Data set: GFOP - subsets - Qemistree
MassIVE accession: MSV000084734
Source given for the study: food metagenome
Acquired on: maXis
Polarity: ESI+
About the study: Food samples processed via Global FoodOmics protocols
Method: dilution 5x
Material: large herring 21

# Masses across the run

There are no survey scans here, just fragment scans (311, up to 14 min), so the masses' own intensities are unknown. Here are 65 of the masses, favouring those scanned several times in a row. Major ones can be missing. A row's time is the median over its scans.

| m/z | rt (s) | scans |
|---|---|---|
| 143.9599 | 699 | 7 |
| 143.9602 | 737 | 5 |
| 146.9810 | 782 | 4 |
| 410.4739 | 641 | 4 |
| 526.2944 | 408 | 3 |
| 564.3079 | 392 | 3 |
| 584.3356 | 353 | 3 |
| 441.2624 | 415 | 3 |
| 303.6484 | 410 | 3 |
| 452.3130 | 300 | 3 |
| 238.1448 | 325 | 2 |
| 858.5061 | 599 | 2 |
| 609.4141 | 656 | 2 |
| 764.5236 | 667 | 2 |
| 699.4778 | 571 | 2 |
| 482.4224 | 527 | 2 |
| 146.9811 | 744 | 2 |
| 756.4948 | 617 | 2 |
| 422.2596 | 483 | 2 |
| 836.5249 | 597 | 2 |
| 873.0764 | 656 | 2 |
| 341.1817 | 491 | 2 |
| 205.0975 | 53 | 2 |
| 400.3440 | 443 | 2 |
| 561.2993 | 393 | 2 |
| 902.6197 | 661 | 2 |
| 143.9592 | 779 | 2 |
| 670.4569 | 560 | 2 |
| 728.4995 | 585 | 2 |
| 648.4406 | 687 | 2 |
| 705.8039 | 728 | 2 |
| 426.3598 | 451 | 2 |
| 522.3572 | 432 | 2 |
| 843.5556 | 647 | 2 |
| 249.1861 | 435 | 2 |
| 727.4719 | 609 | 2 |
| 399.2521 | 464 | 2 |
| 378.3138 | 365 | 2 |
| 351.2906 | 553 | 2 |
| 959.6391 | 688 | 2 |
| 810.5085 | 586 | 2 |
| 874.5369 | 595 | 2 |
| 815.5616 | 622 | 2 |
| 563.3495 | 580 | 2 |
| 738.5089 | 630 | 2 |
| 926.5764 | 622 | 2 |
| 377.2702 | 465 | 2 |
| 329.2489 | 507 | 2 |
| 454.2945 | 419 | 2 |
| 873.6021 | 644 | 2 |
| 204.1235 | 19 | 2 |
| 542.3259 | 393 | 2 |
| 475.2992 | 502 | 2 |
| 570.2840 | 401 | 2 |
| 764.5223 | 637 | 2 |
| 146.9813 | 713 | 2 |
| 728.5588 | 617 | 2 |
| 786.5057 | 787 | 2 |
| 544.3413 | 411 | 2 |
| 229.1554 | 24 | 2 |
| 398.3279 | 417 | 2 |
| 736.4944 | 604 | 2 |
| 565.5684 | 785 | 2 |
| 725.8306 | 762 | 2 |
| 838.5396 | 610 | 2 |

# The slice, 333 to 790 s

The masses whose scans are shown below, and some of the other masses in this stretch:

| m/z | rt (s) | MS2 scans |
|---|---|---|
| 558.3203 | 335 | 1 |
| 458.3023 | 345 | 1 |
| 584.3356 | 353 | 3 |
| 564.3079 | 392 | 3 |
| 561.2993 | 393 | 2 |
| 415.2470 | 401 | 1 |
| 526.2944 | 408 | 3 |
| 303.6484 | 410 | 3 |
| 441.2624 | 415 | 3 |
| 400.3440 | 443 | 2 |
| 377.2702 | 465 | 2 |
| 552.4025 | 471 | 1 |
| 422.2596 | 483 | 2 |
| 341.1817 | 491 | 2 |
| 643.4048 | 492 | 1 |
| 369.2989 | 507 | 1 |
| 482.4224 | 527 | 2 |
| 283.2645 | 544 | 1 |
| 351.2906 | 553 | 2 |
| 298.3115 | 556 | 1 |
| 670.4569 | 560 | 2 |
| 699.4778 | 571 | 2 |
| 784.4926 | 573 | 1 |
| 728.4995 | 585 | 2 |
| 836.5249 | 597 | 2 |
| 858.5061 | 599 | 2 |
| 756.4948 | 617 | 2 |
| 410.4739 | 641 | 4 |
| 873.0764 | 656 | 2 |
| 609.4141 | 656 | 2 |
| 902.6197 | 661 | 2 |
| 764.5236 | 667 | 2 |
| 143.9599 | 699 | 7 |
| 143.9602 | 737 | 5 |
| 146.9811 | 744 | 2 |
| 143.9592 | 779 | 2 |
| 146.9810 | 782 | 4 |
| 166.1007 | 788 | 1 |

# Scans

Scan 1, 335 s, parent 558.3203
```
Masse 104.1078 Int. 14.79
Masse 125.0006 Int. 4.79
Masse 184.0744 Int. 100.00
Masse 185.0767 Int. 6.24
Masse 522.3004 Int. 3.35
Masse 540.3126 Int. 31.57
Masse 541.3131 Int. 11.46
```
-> Likely formula C28H48NO8P ([M+H]+, ion C28H49NO8P+).
Peak formulas, by exact mass:
- m/z 104.1078 C5H14NO+
- m/z 125.0006 C2H6O4P+
- m/z 184.0744 C5H15NO4P+
- m/z 540.3126 C28H47NO7P+

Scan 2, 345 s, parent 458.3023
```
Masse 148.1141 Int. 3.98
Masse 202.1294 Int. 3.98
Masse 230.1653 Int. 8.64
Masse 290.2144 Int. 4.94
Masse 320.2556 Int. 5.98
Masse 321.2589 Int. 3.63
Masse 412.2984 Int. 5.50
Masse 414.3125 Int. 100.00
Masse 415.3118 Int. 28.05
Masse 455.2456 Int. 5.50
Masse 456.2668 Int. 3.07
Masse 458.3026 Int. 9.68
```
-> Ranked ion formulas (unconfirmed): C26H40N3O4+, score 0.71. If right, neutral C26H39N3O4, [M+H]+. Under C26H40N3O4+: peaks explained: 414.3125 C25H40N3O2+, 412.2984 C25H38N3O2+, 320.2556 C15H34N3O4+, 290.2144 C18H28NO2+. Losses from the precursor: CO2 to 414.3125.

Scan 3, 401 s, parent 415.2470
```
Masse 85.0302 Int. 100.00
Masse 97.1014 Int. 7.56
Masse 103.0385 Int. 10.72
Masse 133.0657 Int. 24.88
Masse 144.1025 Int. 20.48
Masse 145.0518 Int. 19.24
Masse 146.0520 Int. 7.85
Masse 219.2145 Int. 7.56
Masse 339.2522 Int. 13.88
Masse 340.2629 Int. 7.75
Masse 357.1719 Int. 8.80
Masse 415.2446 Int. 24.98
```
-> Tentative composition C23H36NaO5+. This ion alone may not settle the call. Some main peaks are unassigned, so the spectrum may be mixed.

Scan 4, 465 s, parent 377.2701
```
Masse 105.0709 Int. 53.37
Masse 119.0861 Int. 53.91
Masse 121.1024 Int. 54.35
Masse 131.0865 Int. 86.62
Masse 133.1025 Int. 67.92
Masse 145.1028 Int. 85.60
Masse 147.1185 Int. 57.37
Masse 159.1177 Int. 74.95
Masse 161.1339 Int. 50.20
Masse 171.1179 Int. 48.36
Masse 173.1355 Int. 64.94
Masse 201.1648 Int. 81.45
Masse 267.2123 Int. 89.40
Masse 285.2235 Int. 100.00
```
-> Likely the lipid MG 20:5 (C23H36O4, [M+H]+).
Peak formulas, by exact mass:
- m/z 105.0709 C8H9+
- m/z 119.0861 C9H11+
- m/z 121.1024 C9H13+
- m/z 131.0865 C10H11+
- m/z 133.1025 C10H13+
- m/z 145.1028 C11H13+
- m/z 147.1185 C11H15+
- m/z 159.1177 C12H15+
- m/z 161.1339 C12H17+
- m/z 171.1179 C13H15+
- m/z 201.1648 C15H21+
- m/z 267.2123 C20H27+
- m/z 285.2235 C20H29O+

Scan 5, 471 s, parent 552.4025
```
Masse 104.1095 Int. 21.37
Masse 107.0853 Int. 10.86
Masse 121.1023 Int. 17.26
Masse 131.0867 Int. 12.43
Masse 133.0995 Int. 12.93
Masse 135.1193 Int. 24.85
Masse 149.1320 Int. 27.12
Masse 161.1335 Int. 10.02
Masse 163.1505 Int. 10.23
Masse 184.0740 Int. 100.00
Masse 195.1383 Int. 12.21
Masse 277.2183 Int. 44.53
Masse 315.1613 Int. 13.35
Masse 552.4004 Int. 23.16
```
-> Likely formula C28H58NO7P ([M+H]+, ion C28H59NO7P+). Likely class: Glycerophospholipids. A better scan would help confirm this.
Peak formulas, by exact mass:
- m/z 107.0853 C8H11+
- m/z 121.1023 C9H13+
- m/z 131.0867 C10H11+
- m/z 161.1335 C12H17+
- m/z 184.0740 C5H15NO4P+
- m/z 195.1383 C12H19O2+
- m/z 277.2183 C18H29O2+
- m/z 552.4004 C28H59NO7P+ precursor

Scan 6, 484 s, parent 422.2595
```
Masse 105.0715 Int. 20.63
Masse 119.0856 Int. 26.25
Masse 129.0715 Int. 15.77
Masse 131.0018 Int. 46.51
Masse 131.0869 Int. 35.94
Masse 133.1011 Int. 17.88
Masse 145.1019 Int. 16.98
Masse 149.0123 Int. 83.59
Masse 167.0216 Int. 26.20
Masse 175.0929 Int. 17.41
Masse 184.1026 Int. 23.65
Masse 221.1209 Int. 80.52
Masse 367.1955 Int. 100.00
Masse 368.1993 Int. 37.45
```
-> Small ions: 145.1019 C11H13+, 131.0869 C10H11+, 119.0856 C9H11+.

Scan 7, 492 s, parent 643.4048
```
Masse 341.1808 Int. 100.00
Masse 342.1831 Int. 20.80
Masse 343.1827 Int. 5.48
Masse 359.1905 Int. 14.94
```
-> Not annotated.

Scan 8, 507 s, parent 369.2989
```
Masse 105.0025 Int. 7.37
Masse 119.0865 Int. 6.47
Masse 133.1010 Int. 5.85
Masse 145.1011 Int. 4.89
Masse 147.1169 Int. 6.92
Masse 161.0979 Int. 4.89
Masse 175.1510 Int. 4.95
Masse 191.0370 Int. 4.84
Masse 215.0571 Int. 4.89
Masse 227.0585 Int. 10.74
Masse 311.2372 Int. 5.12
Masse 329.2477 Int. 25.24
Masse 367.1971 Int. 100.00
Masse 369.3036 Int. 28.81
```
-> The ion is C20H42NaO4+. This ion alone may not settle the call. Some main peaks are unassigned, so the spectrum may be mixed.

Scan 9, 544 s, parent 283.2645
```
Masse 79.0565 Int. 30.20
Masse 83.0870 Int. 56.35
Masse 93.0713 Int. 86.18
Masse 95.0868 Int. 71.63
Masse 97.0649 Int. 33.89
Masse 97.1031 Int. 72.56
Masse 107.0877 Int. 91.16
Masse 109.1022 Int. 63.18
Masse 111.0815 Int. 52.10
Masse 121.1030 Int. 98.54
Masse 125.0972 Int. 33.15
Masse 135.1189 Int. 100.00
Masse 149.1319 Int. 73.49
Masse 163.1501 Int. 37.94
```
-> The ion is C18H35O2+. A better scan would help confirm this.

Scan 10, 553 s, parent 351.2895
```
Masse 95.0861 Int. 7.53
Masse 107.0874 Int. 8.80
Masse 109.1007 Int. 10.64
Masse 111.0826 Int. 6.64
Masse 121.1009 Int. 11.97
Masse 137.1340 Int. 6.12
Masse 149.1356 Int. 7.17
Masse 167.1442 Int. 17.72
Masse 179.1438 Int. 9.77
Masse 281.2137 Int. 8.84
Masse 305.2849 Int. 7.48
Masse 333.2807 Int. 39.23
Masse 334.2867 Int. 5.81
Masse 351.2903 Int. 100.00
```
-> [M+H]+ of C22H38O3; a weak lead is 3,4-Dimethyl-5-pentyl-2-furanundecanoic acid, CCCCCc1oc(CCCCCCCCCCC(=O)O)c(C)c1C or something close to it.
Peak formulas, by exact mass:
- m/z 95.0861 C7H11+
- m/z 137.1340 C10H17+
- m/z 167.1442 C11H19O+
- m/z 179.1438 C12H19O+
- m/z 281.2137 C17H29O3+
- m/z 305.2849 C21H37O+
- m/z 333.2807 C22H37O2+
- m/z 351.2903 C22H39O3+ precursor
Structure candidates for C22H38O3 [M+H]+, most likely first:
- 3,4-Dimethyl-5-pentyl-2-furanundecanoic acid, CCCCCc1oc(CCCCCCCCCCC(=O)O)c(C)c1C (0.41)
- 11-(5-hexyl-4-methylfuran-2-yl)undecanoic acid, CCCCCCc1oc(CCCCCCCCCCC(=O)O)cc1C (0.04)
- something else (0.55)

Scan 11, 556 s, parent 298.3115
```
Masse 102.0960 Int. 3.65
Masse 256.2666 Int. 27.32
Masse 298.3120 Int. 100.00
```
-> The ion is C19H40NO+. A better scan would help confirm this.

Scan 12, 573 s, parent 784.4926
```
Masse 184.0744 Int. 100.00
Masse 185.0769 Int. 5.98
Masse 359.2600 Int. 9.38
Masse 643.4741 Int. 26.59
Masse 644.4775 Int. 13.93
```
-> Tentative composition C43H72NNaO8P+.
Peak formulas, by exact mass:
- m/z 359.2600 C23H35O3+

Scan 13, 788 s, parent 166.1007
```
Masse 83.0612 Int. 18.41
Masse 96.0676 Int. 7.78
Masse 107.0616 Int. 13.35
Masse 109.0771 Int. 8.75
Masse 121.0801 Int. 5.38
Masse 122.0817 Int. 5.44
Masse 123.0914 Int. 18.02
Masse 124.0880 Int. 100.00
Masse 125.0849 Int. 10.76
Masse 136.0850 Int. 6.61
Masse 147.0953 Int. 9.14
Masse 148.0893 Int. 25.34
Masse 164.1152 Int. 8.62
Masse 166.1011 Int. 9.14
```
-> Small ions: 107.0616 C6H7N2+.

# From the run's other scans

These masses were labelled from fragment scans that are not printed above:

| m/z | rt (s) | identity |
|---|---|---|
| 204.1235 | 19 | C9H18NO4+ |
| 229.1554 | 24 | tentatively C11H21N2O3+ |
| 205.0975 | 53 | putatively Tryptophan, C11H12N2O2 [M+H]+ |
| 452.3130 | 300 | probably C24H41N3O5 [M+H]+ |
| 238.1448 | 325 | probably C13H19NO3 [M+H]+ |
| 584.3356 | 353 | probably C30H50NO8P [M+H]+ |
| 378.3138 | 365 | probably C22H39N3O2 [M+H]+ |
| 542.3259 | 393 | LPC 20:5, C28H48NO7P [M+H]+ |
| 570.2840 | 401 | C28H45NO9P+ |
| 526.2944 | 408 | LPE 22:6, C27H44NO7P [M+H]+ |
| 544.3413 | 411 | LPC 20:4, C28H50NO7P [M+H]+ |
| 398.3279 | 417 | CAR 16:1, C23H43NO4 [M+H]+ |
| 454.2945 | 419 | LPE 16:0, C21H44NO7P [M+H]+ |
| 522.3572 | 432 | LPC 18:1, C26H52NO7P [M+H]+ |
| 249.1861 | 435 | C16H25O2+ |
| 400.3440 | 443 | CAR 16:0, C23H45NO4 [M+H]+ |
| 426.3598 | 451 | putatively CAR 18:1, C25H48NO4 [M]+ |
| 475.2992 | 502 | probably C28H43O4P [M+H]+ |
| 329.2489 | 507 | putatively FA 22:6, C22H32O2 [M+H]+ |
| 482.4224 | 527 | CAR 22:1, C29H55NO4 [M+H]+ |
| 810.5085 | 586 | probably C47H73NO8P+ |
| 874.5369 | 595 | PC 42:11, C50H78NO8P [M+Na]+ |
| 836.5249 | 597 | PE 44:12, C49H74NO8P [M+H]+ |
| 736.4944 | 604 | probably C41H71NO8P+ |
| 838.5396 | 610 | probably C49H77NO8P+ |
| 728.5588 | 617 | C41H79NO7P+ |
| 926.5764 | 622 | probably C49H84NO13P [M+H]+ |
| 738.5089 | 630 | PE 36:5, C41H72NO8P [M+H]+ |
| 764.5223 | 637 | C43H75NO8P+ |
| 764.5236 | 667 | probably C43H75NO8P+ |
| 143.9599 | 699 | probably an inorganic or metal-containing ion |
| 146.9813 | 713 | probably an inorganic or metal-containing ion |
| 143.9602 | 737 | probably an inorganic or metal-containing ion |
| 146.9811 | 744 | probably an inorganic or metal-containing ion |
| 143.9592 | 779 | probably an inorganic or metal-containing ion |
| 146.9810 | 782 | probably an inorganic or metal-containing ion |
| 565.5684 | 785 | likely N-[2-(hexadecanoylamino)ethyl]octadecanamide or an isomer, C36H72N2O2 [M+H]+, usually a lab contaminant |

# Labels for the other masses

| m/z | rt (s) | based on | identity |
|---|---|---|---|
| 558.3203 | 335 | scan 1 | probably C28H48NO8P [M+H]+ |
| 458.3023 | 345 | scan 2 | no label |
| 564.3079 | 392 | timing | probably [M+Na]+ of the molecule that gives 542.3259 (LPC 20:5) |
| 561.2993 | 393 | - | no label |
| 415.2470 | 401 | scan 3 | tentatively C23H36NaO5+ (the spectrum may be mixed) |
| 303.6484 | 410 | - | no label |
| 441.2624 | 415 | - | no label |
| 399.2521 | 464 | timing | probably [M+Na]+ of the molecule that gives 377.2702 (likely MG 20:5) |
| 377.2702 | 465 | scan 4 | likely MG 20:5, C23H36O4 [M+H]+ |
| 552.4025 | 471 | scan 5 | probably C28H58NO7P [M+H]+ |
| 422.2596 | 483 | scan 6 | no label |
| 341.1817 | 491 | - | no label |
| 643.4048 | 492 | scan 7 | no label |
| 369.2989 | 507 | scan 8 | probably C20H42NaO4+ (the spectrum may be mixed) |
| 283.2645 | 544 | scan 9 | probably C18H35O2+ |
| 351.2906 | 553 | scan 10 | tentatively 3,4-Dimethyl-5-pentyl-2-furanundecanoic acid or an isomer, C22H38O3 [M+H]+ |
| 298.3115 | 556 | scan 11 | probably C19H40NO+ |
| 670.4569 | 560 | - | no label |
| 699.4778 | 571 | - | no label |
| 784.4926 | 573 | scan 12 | tentatively C43H72NNaO8P+ |
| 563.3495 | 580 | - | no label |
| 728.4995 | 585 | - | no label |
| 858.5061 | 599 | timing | probably [M+Na]+ of the molecule that gives 836.5249 (PE 44:12) |
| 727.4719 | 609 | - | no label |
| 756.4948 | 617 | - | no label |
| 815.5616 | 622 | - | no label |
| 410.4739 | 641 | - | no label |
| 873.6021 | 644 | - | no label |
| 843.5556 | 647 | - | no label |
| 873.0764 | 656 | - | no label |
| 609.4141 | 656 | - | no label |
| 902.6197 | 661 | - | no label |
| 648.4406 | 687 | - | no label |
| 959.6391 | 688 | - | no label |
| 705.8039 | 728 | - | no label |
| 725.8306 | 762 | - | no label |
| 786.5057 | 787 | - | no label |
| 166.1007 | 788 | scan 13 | no label |

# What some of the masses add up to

- At 393 s, 2 masses probably come from one molecule, LPC 20:5 (C28H48NO7P): 542.3259 [M+H]+ and 564.3079 [M+Na]+.
- At 465 s, 2 masses probably come from one molecule, likely MG 20:5 (C23H36O4): 377.2702 [M+H]+ and 399.2521 [M+Na]+.
- At 597 s, 2 masses probably come from one molecule, PE 44:12 (C49H74NO8P): 836.5249 [M+H]+ and 858.5061 [M+Na]+.